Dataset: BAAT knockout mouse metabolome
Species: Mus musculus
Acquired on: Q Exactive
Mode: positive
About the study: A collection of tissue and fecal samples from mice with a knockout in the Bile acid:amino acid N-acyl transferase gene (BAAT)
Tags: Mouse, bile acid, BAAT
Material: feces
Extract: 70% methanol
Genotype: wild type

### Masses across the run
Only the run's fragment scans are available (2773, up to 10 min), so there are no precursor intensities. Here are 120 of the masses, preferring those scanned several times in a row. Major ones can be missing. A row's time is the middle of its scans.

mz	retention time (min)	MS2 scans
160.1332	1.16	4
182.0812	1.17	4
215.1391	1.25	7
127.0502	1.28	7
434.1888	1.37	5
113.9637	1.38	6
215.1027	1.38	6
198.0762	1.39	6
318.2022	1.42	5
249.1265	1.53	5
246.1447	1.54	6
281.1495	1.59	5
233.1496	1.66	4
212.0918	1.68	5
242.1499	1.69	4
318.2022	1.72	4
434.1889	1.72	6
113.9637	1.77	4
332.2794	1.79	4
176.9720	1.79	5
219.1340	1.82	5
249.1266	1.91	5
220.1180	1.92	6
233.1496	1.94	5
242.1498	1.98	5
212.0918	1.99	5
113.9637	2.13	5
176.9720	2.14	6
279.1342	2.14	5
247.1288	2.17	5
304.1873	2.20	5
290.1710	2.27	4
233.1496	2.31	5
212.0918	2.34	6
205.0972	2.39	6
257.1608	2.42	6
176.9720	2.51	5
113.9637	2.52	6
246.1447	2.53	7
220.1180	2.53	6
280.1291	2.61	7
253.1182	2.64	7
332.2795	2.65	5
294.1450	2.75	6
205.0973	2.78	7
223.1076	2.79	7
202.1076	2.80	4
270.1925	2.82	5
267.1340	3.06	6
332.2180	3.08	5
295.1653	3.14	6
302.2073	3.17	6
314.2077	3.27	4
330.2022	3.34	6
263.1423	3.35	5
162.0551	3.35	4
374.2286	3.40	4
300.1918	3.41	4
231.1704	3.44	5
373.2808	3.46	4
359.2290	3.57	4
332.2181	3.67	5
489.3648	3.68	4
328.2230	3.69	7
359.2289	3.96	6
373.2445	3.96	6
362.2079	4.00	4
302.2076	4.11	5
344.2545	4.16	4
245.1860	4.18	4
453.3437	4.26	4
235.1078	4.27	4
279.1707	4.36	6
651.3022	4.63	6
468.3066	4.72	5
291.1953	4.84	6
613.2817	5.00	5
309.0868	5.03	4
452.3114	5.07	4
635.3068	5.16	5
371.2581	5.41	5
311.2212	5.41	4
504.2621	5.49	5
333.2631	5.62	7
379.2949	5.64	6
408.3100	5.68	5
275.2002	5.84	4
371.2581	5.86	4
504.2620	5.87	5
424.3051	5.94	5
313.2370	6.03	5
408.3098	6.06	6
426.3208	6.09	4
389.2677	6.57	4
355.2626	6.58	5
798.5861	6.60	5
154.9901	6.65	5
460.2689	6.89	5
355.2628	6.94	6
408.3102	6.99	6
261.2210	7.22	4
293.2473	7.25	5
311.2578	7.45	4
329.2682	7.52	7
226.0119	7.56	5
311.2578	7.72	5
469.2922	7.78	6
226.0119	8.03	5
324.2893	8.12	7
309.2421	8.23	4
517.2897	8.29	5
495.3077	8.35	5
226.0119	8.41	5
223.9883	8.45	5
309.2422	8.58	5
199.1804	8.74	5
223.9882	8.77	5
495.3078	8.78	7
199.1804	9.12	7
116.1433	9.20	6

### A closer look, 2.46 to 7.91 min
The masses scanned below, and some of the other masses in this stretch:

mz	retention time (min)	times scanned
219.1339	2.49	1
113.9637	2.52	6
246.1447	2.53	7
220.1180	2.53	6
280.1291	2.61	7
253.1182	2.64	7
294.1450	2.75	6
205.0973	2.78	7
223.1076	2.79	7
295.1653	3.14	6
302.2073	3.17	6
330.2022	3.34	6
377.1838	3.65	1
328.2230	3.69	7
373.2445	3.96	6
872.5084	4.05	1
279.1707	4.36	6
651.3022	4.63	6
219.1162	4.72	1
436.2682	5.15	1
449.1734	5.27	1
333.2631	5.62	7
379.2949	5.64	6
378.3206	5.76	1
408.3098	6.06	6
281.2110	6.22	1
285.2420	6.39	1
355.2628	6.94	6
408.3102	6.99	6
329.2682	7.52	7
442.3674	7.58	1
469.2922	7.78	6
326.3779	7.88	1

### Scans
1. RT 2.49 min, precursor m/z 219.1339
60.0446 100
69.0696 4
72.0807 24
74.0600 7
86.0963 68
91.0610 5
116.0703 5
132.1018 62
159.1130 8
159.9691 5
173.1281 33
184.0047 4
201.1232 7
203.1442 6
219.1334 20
Likely formula C9H18N2O4 ([M+H]+, ion C9H19N2O4+). Likely class: Carboxylic acids and derivatives.
Peak formulas, by exact mass: m/z 60.0446 C2H6NO+ | m/z 69.0696 C5H9+ | m/z 72.0807 C4H10N+ | m/z 74.0600 C3H8NO+ | m/z 86.0963 C5H12N+ | m/z 116.0703 C5H10NO2+ | m/z 132.1018 C6H14NO2+ (C3H5NO2 lost) | m/z 159.1130 C7H15N2O2+ (C2H4O2 lost) | m/z 173.1281 C8H17N2O2+ (CH2O2 lost) | m/z 201.1232 C9H17N2O3+ (H2O lost) | m/z 219.1334 C9H19N2O4+ (precursor)

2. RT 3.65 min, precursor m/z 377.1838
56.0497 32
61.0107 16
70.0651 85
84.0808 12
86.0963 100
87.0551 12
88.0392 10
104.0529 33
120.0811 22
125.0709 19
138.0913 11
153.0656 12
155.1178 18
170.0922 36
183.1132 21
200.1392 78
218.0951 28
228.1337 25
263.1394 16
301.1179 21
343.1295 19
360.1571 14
Neutral losses: NH3 to 360.1571. Small ions: 170.0922 C7H12N3O2+, 155.1178 C8H15N2O+, 153.0656 C7H9N2O2+, 138.0913 C8H12NO+, 125.0709 C6H9N2O+, 120.0811 C8H10N+, 88.0392 C3H6NO2+, 87.0551 C3H7N2O+, 86.0963 C5H12N+, 84.0808 C5H10N+, 70.0651 C4H8N+, 56.0497 C3H6N+. Often a marker: 120.0811 (phenylalanine immonium), 86.0963 (leucine or isoleucine immonium), 70.0651 (proline immonium); isomers are possible. Candidate ion formulas, none certain: C15H29N4O5S+, score 0.29.

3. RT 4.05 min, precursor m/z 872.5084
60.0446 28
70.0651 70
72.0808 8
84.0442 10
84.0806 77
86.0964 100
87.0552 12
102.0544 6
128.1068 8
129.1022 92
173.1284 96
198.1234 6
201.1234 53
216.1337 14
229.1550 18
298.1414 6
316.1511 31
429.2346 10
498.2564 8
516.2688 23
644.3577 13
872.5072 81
Small ions: 173.1284 C8H17N2O2+, 129.1022 C6H13N2O+, 128.1068 C7H14NO+, 102.0544 C4H8NO2+, 87.0552 C3H7N2O+, 86.0964 C5H12N+, 84.0806 C5H10N+, 84.0442 C4H6NO+, 72.0808 C4H10N+, 70.0651 C4H8N+, 60.0446 C2H6NO+. Often a marker: 86.0964 (leucine or isoleucine immonium), 84.0806 (lysine or pipecolate immonium), 70.0651 (proline immonium); isomers are possible.

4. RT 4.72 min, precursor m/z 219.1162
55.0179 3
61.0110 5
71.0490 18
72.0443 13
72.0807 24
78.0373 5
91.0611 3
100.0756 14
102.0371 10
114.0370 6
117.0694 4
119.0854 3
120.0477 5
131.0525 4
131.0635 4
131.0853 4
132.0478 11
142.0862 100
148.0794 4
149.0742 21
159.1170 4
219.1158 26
Likely formula C9H18N2O2S ([M+H]+, ion C9H19N2O2S+). Likely class: Carboxylic acids and derivatives.
Structure candidates for C9H18N2O2S [M+H]+, most likely first: CC(C)C(=O)NCCC(=O)NCCS (in silico): 16% | N-[3-oxo-3-(2-sulfanylethylamino)propyl]butanamide, CCCC(=O)NCCC(=O)NCCS: 8% | other: 76%
Peak formulas, by exact mass: m/z 61.0110 C2H5S+ | m/z 71.0490 C4H7O+ | m/z 72.0443 C3H6NO+ | m/z 72.0807 C4H10N+ | m/z 78.0373 C2H8NS+ | m/z 100.0756 C5H10NO+ | m/z 102.0371 C4H8NS+ | m/z 114.0370 C5H8NS+ | m/z 117.0694 C9H9+ | m/z 120.0477 C4H10NOS+ (C5H9NO lost) | m/z 131.0635 C5H11N2S+ (C4H8O2 lost) | m/z 132.0478 C5H10NOS+ (C4H9NO lost) | m/z 142.0862 C7H12NO2+ (C2H7NS lost) | m/z 149.0742 C5H13N2OS+ (C4H6O lost) | m/z 219.1158 C9H19N2O2S+ (precursor)

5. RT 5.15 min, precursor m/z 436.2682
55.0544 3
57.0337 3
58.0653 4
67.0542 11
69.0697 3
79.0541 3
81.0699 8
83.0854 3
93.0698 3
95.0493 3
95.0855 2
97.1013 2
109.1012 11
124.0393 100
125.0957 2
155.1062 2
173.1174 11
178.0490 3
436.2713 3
Formula only (level 4): C24H37NO6, [M+H]+.
Peak formulas, by exact mass: m/z 67.0542 C5H7+ | m/z 81.0699 C6H9+ | m/z 109.1012 C8H13+ | m/z 124.0393 C6H6NO2+ | m/z 173.1174 C9H17O3+ | m/z 436.2713 C24H38NO6+ (precursor)

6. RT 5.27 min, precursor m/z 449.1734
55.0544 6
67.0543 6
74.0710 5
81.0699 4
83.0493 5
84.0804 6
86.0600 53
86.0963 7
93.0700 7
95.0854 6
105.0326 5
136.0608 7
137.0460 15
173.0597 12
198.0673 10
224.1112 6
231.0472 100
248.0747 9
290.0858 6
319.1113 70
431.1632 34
Tentative composition C22H29N2O6S+.
Structure candidates for C22H28N2O6S [M+H]+, most likely first: CC1=C(SCCNC(=O)CCNC(=O)C(O)C(C)(C)CO)C(=O)c2ccccc2C1=O (in silico): 15% | other: 85%
Peak formulas, by exact mass: m/z 55.0544 C4H7+ | m/z 67.0543 C5H7+ | m/z 81.0699 C6H9+ | m/z 83.0493 C5H7O+ | m/z 84.0804 C5H10N+ | m/z 86.0600 C4H8NO+ | m/z 86.0963 C5H12N+ | m/z 93.0700 C7H9+ | m/z 95.0854 C7H11+ | m/z 105.0326 C7H5O+ | m/z 136.0608 C4H10NO4+ | m/z 173.0597 C11H9O2+ | m/z 224.1112 C12H18NOS+ | m/z 231.0472 C13H11O2S+ | m/z 248.0747 C13H14NO2S+ | m/z 319.1113 C16H19N2O3S+ | m/z 431.1632 C22H27N2O5S+ (H2O lost)

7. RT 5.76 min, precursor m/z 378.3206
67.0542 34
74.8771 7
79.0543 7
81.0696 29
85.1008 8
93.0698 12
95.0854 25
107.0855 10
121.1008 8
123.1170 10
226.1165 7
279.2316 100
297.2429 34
Tentative composition C20H44NO5+. Another ion of the same compound would help confirm this.
Peak formulas, by exact mass: m/z 67.0542 C5H7+ | m/z 79.0543 C6H7+ | m/z 81.0696 C6H9+ | m/z 85.1008 C6H13+ | m/z 93.0698 C7H9+ | m/z 95.0854 C7H11+ | m/z 107.0855 C8H11+ | m/z 121.1008 C9H13+ | m/z 123.1170 C9H15+ | m/z 279.2316 C18H31O2+ | m/z 297.2429 C18H33O3+

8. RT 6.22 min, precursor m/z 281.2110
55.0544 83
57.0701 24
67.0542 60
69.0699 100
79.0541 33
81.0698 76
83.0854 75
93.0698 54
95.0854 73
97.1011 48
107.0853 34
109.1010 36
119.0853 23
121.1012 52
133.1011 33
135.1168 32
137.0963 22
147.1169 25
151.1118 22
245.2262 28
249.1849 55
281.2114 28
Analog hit: MG 16:1 | [M+H-H2O]+ | delta -30.0470 | -C2H6. That gives C17H29O3+. The formula is firmer than the structure.
Peak formulas, by exact mass: m/z 55.0544 C4H7+ | m/z 57.0701 C4H9+ | m/z 67.0542 C5H7+ | m/z 69.0699 C5H9+ | m/z 79.0541 C6H7+ | m/z 81.0698 C6H9+ | m/z 83.0854 C6H11+ | m/z 93.0698 C7H9+ | m/z 95.0854 C7H11+ | m/z 97.1011 C7H13+ | m/z 107.0853 C8H11+ | m/z 109.1010 C8H13+ | m/z 119.0853 C9H11+ | m/z 121.1012 C9H13+ | m/z 133.1011 C10H13+ | m/z 135.1168 C10H15+ | m/z 281.2114 C17H29O3+ (precursor)

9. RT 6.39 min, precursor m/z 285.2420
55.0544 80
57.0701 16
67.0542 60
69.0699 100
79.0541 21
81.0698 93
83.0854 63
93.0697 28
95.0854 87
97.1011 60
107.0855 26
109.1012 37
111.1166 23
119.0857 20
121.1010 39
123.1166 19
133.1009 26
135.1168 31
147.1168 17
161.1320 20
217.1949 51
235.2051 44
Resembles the [M+H]+ spectrum of Methyl 12-hydroxyoctadecanoate (CCCCCCC(O)CCCCCCCCCCC(=O)OC, m/z 315.2894); the precursor differs by -C2H6. Formula C17H32O3, [M+H]+. The link is tentative.
Peak formulas, by exact mass: m/z 55.0544 C4H7+ | m/z 57.0701 C4H9+ | m/z 67.0542 C5H7+ | m/z 69.0699 C5H9+ | m/z 79.0541 C6H7+ | m/z 81.0698 C6H9+ | m/z 83.0854 C6H11+ | m/z 93.0697 C7H9+ | m/z 95.0854 C7H11+ | m/z 97.1011 C7H13+ | m/z 107.0855 C8H11+ | m/z 109.1012 C8H13+ | m/z 111.1166 C8H15+ | m/z 119.0857 C9H11+ | m/z 121.1010 C9H13+ | m/z 123.1166 C9H15+ | m/z 133.1009 C10H13+ | m/z 135.1168 C10H15+ | m/z 147.1168 C11H15+ | m/z 217.1949 C16H25+ | m/z 235.2051 C16H27O+

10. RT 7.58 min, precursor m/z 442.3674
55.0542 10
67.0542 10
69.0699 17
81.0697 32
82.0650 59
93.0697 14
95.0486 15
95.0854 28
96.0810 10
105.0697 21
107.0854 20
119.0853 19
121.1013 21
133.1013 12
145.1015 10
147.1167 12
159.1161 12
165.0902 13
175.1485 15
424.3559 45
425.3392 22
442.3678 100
The ion is C29H48NO2+.
Peak formulas, by exact mass: m/z 55.0542 C4H7+ | m/z 67.0542 C5H7+ | m/z 69.0699 C5H9+ | m/z 81.0697 C6H9+ | m/z 82.0650 C5H8N+ | m/z 93.0697 C7H9+ | m/z 95.0486 C6H7O+ | m/z 95.0854 C7H11+ | m/z 96.0810 C6H10N+ | m/z 105.0697 C8H9+ | m/z 107.0854 C8H11+ | m/z 119.0853 C9H11+ | m/z 121.1013 C9H13+ | m/z 133.1013 C10H13+ | m/z 145.1015 C11H13+ | m/z 147.1167 C11H15+ | m/z 159.1161 C12H15+ | m/z 165.0902 C10H13O2+ | m/z 175.1485 C13H19+ | m/z 424.3559 C29H46NO+ (H2O lost) | m/z 442.3678 C29H48NO2+ (precursor)

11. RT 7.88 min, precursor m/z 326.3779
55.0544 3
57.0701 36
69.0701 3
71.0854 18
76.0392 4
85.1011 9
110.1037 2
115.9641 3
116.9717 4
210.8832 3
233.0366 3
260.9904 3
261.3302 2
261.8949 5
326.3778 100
The ion is C22H48N+. Likely class: Organonitrogen compounds.
Peak formulas, by exact mass: m/z 55.0544 C4H7+ | m/z 57.0701 C4H9+ | m/z 69.0701 C5H9+ | m/z 71.0854 C5H11+ | m/z 85.1011 C6H13+ | m/z 326.3778 C22H48N+ (precursor)

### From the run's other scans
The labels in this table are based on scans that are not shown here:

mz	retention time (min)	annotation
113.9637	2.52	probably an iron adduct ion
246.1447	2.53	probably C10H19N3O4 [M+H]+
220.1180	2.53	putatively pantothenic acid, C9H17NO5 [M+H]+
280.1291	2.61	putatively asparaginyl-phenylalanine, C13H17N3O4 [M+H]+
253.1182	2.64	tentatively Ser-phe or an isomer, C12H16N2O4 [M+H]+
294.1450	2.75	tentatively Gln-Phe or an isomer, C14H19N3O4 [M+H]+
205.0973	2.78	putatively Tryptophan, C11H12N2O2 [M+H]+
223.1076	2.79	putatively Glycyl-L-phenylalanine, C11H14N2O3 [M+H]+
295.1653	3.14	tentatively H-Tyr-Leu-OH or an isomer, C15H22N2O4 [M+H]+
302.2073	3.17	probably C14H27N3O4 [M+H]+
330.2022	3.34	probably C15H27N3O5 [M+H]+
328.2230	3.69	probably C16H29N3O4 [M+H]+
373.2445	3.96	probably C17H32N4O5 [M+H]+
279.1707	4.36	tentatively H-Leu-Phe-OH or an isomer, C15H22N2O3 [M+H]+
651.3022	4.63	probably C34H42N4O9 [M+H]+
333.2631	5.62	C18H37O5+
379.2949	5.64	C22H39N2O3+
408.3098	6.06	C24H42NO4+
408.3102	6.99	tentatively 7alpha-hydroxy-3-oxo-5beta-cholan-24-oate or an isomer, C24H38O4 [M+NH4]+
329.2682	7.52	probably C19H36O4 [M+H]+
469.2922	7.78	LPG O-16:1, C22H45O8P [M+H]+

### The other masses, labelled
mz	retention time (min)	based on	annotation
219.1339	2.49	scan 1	probably C9H18N2O4 [M+H]+
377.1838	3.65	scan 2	unlabelled
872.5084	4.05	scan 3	unlabelled
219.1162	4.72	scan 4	probably C9H18N2O2S [M+H]+
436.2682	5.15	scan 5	probably C24H37NO6 [M+H]+
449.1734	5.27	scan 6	tentatively C22H29N2O6S+
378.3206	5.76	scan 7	tentatively C20H44NO5+
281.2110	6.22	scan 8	C17H29O3+
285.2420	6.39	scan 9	probably C17H32O3 [M+H]+
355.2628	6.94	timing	probably [M+H-2H2O]+ of the molecule that gives 408.3102 (tentatively 7alpha-hydroxy-3-oxo-5beta-cholan-24-oate or an isomer)
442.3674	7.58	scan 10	C29H48NO2+
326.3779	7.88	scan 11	C22H48N+

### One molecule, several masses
- At 6.99 min, 2 masses probably come from one molecule, tentatively 7alpha-hydroxy-3-oxo-5beta-cholan-24-oate or an isomer (C24H38O4): 408.3102 [M+NH4]+ and 355.2628 [M+H-2H2O]+.